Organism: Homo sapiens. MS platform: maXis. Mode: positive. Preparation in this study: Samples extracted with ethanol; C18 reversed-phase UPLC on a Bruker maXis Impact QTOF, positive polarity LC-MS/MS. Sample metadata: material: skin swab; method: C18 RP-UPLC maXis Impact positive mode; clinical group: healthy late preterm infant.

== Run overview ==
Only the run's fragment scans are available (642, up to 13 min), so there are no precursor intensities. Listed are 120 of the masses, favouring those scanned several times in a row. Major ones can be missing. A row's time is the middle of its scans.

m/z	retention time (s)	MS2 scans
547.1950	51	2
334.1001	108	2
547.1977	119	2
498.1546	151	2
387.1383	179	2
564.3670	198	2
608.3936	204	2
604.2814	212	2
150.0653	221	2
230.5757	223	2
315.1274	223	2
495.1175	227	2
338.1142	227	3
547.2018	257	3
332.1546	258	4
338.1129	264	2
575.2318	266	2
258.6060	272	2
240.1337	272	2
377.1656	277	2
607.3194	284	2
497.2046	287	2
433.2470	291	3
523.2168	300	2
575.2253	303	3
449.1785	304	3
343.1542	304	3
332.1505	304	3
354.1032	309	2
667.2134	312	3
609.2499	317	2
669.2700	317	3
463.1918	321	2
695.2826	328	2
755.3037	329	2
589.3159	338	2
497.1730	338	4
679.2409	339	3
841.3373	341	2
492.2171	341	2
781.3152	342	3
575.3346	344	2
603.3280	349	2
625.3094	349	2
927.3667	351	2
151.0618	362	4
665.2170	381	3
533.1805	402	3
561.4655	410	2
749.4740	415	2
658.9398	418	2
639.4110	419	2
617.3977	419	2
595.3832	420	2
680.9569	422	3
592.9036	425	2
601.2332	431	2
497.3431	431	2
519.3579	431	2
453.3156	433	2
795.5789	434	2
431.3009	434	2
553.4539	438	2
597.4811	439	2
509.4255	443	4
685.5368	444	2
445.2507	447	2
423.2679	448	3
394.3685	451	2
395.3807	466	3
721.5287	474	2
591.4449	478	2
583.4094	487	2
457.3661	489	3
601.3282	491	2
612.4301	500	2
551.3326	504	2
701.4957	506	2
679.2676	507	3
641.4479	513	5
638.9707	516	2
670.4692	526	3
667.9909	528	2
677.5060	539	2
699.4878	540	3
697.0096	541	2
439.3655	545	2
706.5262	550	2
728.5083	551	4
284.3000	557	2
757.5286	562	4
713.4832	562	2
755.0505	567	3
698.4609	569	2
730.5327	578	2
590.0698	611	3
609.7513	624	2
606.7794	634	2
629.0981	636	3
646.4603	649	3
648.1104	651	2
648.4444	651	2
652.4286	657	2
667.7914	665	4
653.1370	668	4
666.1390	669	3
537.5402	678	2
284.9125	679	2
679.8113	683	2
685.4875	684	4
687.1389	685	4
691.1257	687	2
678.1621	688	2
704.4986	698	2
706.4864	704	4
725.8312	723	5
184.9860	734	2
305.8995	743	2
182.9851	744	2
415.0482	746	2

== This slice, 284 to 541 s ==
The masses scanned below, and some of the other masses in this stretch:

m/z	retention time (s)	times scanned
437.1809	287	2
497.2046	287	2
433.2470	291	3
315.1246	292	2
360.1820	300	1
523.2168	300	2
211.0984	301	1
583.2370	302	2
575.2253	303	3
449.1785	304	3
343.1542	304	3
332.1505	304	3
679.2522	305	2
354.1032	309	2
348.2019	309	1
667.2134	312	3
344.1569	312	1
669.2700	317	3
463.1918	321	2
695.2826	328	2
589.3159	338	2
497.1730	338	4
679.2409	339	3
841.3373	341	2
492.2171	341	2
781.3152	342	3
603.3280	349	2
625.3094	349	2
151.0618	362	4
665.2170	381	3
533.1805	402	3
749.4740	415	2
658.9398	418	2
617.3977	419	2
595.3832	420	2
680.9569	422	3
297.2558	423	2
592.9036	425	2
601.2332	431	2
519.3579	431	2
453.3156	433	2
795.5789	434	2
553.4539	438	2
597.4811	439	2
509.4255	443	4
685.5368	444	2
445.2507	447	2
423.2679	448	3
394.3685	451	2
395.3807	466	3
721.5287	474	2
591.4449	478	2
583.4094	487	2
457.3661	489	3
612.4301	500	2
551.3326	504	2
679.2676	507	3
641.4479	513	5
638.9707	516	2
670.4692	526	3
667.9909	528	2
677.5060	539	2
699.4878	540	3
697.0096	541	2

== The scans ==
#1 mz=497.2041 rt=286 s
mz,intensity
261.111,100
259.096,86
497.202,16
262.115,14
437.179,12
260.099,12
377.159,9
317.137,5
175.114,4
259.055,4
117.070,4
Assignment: Likely formula C22H34O11 ([M+Na]+, ion C22H34NaO11+). This scan alone may not settle the call.
Peak assignments:
  317.137 C16H22NaO5+ (C6H12O6 lost)
  437.179 C20H30NaO9+ (C2H4O2 lost)
  497.202 precursor

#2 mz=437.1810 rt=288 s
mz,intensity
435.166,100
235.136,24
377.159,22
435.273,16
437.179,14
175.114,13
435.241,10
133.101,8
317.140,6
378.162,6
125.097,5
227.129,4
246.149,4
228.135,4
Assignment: Likely formula C20H30O9 ([M+Na]+, ion C20H30NaO9+).

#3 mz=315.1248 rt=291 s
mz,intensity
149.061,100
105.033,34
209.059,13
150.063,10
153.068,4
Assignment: Likely Diethylene glycol dibenzoate, O=C(OCCOCCOC(=O)c1ccccc1)c1ccccc1 or a close isomer (C18H18O5, [M+H]+).
Peak assignments:
  105.033 C7H5O+
  149.061 C9H9O2+ (C9H10O3 lost)
  209.059 C14H9O2+ (C4H10O3 lost)
Structure candidates for C18H18O5 [M+H]+, most likely first:
  Diethylene glycol dibenzoate, O=C(OCCOCCOC(=O)c1ccccc1)c1ccccc1: 48%
  something else: 52%

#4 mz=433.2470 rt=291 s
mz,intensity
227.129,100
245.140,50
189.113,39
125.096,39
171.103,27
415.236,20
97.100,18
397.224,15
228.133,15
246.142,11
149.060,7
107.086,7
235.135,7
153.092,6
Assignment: Reads as magnesium adduct ion (MgC18H39N3O5S+).

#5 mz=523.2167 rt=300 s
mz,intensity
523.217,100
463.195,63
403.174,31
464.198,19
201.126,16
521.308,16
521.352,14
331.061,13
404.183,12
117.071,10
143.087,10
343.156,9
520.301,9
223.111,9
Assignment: Likely formula C24H36O11 ([M+Na]+, ion C24H36NaO11+). This scan alone may not settle the call.
Peak assignments:
  117.071 C9H9+
  143.087 C11H11+
  331.061 C11H16NaO10+ (C13H20O lost)
  343.156 C18H24NaO5+ (C6H12O6 lost)
  463.195 C22H32NaO9+ (C2H4O2 lost)
  523.217 precursor

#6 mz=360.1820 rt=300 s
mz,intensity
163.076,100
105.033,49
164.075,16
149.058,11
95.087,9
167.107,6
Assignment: Tentatively Di(propylene glycol) dibenzoate, CC(COCC(C)OC(=O)c1ccccc1)OC(=O)c1ccccc1 (C20H22O5, [M+NH4]+). Class: Benzene and substituted derivatives.
Peak assignments:
  95.087 C7H11+
  105.033 C7H5O+
  149.058 C9H9O2+
  163.076 C10H11O2+ (C10H15NO3 lost)
  167.107 C10H15O2+ (C10H11NO3 lost)
Structure candidates for C20H22O5 [M+NH4]+, most likely first:
  Di(propylene glycol) dibenzoate, CC(COCC(C)OC(=O)c1ccccc1)OC(=O)c1ccccc1: 62%
  2-(2-benzoyloxypropoxy)propyl benzoate, CC(COC(=O)c1ccccc1)OCC(C)OC(=O)c1ccccc1: 14%
  2-(1-benzoyloxypropan-2-yloxy)propyl benzoate, CC(COC(=O)c1ccccc1)OC(C)COC(=O)c1ccccc1: 6%
  3-(3-benzoyloxypropoxy)propyl benzoate, O=C(OCCCOCCCOC(=O)c1ccccc1)c1ccccc1: 4%
  something else: 14%

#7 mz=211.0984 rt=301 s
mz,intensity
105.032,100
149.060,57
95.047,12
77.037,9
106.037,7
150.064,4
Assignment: [M+H]+ of C11H14O4, probably 2-(2-Hydroxyethoxy)ethyl benzoate, O=C(OCCOCCO)c1ccccc1. Class: Benzene and substituted derivatives.
Peak assignments:
  77.037 C6H5+ phenyl
  105.032 C7H5O+ benzoyl
  149.060 C9H9O2+ (C2H6O2 lost)
Structure candidates for C11H14O4 [M+H]+, most likely first:
  2-(2-Hydroxyethoxy)ethyl benzoate, O=C(OCCOCCO)c1ccccc1: 75%
  something else: 25%

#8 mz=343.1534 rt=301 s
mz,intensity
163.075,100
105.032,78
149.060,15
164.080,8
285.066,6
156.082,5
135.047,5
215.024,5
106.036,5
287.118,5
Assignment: Elutes with scan 6, and together they fit one molecule, C20H22O5, as [M+NH4]+ there and [M+H]+ here. Tentatively Di(propylene glycol) dibenzoate, CC(COCC(C)OC(=O)c1ccccc1)OC(=O)c1ccccc1 (C20H22O5, [M+H]+). Class: Benzene and substituted derivatives.
Peak assignments:
  105.032 C7H5O+
  149.060 C9H9O2+ (C11H14O3 lost)
  163.075 C10H11O2+ (C10H12O3 lost)
Structure candidates for C20H22O5 [M+H]+, most likely first:
  Di(propylene glycol) dibenzoate, CC(COCC(C)OC(=O)c1ccccc1)OC(=O)c1ccccc1: 60%
  2-(2-benzoyloxypropoxy)propyl benzoate, CC(COC(=O)c1ccccc1)OCC(C)OC(=O)c1ccccc1: 11%
  3-(3-benzoyloxypropoxy)propyl benzoate, O=C(OCCCOCCCOC(=O)c1ccccc1)c1ccccc1: 10%
  2-(1-benzoyloxypropan-2-yloxy)propyl benzoate, CC(COC(=O)c1ccccc1)OC(C)COC(=O)c1ccccc1: 9%
  something else: 10%

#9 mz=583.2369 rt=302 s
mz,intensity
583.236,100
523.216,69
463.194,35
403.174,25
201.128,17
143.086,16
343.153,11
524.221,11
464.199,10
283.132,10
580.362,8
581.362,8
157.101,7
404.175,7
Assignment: Best ion formula, uncertain: C26H40NaO13+.
Peak assignments:
  143.086 C11H11+
  201.128 C14H17O+
  343.153 C18H24NaO5+
  403.174 C20H28NaO7+ (C6H12O6 lost)
  523.216 C24H36NaO11+ (C2H4O2 lost)
  583.236 precursor

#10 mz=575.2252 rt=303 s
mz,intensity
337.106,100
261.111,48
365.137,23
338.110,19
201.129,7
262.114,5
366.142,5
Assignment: Best ion formula, uncertain: C31H36NaO9+.
Peak assignments:
  201.129 C14H17O+

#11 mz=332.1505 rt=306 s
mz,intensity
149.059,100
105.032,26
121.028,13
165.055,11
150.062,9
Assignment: [M+NH4]+ of C18H18O5, probably Diethylene glycol dibenzoate, O=C(OCCOCCOC(=O)c1ccccc1)c1ccccc1. Class: Benzene and substituted derivatives. This scan alone may not settle the call.
Peak assignments:
  105.032 C7H5O+ benzoyl
  121.028 C7H5O2+
  149.059 C9H9O2+ (C9H13NO3 lost)
  165.055 C9H9O3+ (C9H13NO2 lost)
Structure candidates for C18H18O5 [M+NH4]+, most likely first:
  Diethylene glycol dibenzoate, O=C(OCCOCCOC(=O)c1ccccc1)c1ccccc1: 82%
  something else: 18%

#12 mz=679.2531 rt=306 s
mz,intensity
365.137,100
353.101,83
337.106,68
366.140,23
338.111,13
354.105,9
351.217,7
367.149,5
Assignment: Candidate ion formulas, none certain: C40H39O10+ 0.13.

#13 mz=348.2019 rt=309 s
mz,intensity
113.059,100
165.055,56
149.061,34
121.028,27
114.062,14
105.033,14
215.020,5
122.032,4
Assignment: [M+NH4]+ of C16H26O7, probably Tetraethylene glycol dimethacrylate, C=C(C)C(=O)OCCOCCOCCOCCOC(=O)C(=C)C.
Peak assignments:
  105.033 C7H5O+
  113.059 C6H9O2+
  121.028 C7H5O2+
  149.061 C9H9O2+
  165.055 C9H9O3+
Structure candidates for C16H26O7 [M+NH4]+, most likely first:
  Tetraethylene glycol dimethacrylate, C=C(C)C(=O)OCCOCCOCCOCCOC(=O)C(=C)C: 76%
  something else: 24%

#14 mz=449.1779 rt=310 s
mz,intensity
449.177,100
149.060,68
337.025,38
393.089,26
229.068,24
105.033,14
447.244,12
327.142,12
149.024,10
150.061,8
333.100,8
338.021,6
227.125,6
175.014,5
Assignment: Best ion formula, uncertain: C21H30NaO9+. This scan alone may not settle the call.
Peak assignments:
  149.024 C8H5O3+
  149.060 C9H9O2+
  227.125 C10H20NaO4+
  449.177 precursor

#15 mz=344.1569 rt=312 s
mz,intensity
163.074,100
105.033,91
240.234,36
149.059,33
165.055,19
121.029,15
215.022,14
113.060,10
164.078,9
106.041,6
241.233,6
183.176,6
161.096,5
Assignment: Best ion formula, uncertain: C20H23O5+. What was isolated is the M+1 isotope of that ion.

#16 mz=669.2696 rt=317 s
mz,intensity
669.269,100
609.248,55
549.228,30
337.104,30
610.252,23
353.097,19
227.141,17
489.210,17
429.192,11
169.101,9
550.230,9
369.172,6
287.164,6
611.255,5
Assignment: Best ion formula, uncertain: C30H46NaO15+.
Peak assignments:
  169.101 C13H13+
  429.192 C22H30NaO7+
  489.210 C24H34NaO9+ (C6H12O6 lost)
  609.248 C28H42NaO13+ (C2H4O2 lost)
  669.269 precursor

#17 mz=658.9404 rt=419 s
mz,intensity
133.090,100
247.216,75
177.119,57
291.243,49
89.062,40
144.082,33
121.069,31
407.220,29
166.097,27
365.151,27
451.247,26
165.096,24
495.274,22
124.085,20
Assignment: Fragments with one fitting formula: 89.062 C4H9O2+. Commonly read as 89.062 (polyethylene glycol unit), though other structures fit.

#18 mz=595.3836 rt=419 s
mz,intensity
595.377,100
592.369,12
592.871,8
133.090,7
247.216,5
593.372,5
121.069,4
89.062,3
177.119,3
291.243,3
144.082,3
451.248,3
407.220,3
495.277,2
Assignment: Best ion formula, uncertain: C31H56NaO9+. This scan alone may not settle the call.

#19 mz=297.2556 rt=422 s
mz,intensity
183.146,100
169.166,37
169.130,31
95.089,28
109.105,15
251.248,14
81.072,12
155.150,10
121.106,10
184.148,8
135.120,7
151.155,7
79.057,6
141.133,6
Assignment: Losses from the precursor: CH2O2 to 251.248. Fragments with one fitting formula: 81.072 C6H9+.

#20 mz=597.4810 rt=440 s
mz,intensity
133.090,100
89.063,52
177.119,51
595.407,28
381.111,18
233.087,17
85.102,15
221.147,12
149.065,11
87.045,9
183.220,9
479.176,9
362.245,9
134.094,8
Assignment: Fragments with one fitting formula: 87.045 C4H7O2+, 85.102 C6H13+.

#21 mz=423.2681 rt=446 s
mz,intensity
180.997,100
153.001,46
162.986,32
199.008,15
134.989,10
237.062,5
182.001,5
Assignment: Candidate ion formulas, none certain: C23H39N2O3S+ 0.17.

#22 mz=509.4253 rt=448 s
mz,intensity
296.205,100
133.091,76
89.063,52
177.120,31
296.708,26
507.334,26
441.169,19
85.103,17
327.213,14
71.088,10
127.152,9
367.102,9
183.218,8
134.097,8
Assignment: Fragments with one fitting formula: 85.103 C6H13+, 71.088 C5H11+.

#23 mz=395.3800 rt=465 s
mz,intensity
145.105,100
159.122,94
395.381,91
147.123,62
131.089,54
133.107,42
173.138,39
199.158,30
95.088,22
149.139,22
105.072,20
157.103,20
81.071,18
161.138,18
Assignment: Fragments with one fitting formula: 149.139 C5H17N4O+, 81.071 C6H9+.

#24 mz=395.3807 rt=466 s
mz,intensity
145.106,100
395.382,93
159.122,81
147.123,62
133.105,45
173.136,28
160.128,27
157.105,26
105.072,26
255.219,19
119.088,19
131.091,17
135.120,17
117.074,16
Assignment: No confident match or formula.

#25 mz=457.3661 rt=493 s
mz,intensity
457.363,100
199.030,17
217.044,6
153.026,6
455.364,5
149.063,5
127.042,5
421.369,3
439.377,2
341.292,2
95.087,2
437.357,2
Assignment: Losses from the precursor: HF to 437.357. Fragments with one fitting formula: 95.087 C7H11+.

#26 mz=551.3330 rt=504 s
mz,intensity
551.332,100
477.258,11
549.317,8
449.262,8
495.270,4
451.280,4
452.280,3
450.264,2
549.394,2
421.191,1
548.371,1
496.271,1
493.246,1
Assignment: Best ion formula, uncertain: C33H44FN2O4+. This scan alone may not settle the call.
Peak assignments:
  421.191 C25H26FN2O3+ (C8H18O lost)
  477.258 C29H34FN2O3+ (C4H10O lost)
  493.246 C29H34FN2O4+ (C4H10 lost)
  495.270 C29H36FN2O4+ (C4H8 lost)
  551.332 precursor
Structure candidates for C33H43FN2O4 [M+H]+, most likely first:
  Cc1nc2c(cc(C3CCC(C)(C)CC3)n2C)c(-c2cc(F)c3c(c2C)CCCO3)c1C(OC(C)(C)C)C(=O)O: 27%
  something else: 73%

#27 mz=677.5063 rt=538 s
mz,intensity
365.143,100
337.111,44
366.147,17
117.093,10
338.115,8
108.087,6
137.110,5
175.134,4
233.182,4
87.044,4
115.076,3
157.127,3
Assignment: Best ion formula, uncertain: C37H70N2NaO7+. This scan alone may not settle the call.

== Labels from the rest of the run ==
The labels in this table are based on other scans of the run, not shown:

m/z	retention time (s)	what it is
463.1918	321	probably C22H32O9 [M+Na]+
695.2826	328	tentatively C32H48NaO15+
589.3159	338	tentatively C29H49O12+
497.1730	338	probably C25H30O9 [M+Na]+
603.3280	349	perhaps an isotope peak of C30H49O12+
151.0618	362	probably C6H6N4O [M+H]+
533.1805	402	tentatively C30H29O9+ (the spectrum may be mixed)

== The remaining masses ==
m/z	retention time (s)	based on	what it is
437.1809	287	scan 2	probably C20H30O9 [M+Na]+
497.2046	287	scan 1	probably C22H34O11 [M+Na]+
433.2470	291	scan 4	probably a magnesium adduct ion
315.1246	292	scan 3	likely Diethylene glycol dibenzoate or an isomer, C18H18O5 [M+H]+, usually a lab contaminant
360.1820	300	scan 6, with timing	probably [M+NH4]+ of the molecule that gives 343.1542 (tentatively Di(propylene glycol) dibenzoate), usually a lab contaminant
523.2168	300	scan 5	probably C24H36O11 [M+Na]+
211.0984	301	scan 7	likely 2-(2-Hydroxyethoxy)ethyl benzoate, C11H14O4 [M+H]+, usually a lab contaminant
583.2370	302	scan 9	tentatively C26H40NaO13+
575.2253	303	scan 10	tentatively C31H36NaO9+
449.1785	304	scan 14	tentatively C21H30NaO9+
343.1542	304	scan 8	tentatively Di(propylene glycol) dibenzoate, C20H22O5 [M+H]+, usually a lab contaminant
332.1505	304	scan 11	likely Diethylene glycol dibenzoate, C18H18O5 [M+NH4]+, usually a lab contaminant
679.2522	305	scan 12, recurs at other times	unknown (perhaps background, or a peak's tail)
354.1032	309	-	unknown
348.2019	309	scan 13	likely Tetraethylene glycol dimethacrylate, C16H26O7 [M+NH4]+, usually a lab contaminant
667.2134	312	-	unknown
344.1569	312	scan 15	perhaps an isotope peak of C20H23O5+
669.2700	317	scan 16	tentatively C30H46NaO15+
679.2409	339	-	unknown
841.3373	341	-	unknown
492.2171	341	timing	probably [M+NH4]+ of the molecule that gives 497.1730 (C25H30O9)
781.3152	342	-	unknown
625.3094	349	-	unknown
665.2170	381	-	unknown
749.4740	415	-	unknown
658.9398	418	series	likely an ethoxylated polymer, in a series 44.026 Da apart in neutral mass
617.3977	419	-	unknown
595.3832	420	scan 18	tentatively C31H56NaO9+, in a PEG-type series, so probably a contaminant
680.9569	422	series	likely an ethoxylated polymer, in a series 44.026 Da apart in neutral mass
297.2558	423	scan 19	unknown
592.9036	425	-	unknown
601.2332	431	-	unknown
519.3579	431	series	likely an ethoxylated polymer, in a series 44.026 Da apart in neutral mass
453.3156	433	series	likely an ethoxylated polymer, in a series 44.026 Da apart in neutral mass
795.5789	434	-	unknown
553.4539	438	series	likely an ethoxylated polymer, in a series 44.026 Da apart in neutral mass
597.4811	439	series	likely an ethoxylated polymer, in a series 44.026 Da apart in neutral mass
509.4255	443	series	likely an ethoxylated polymer, in a series 44.026 Da apart in neutral mass
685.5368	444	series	likely an ethoxylated polymer, in a series 44.026 Da apart in neutral mass
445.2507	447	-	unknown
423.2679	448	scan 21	unknown
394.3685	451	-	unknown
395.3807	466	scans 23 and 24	unknown
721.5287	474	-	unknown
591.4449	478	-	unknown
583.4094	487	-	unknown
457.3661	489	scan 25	unknown
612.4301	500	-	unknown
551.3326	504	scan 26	tentatively C33H44FN2O4+
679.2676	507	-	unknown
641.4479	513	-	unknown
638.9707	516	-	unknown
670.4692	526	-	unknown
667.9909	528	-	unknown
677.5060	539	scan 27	tentatively C37H70N2NaO7+
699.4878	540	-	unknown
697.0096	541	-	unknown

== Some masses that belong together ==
- At 304 s, 2 masses probably come from one molecule, tentatively Di(propylene glycol) dibenzoate (C20H22O5), usually a lab contaminant: 343.1542 [M+H]+ and 360.1820 [M+NH4]+.
- At 338 s, 2 masses probably come from one molecule, C25H30O9: 497.1730 [M+Na]+ and 492.2171 [M+NH4]+.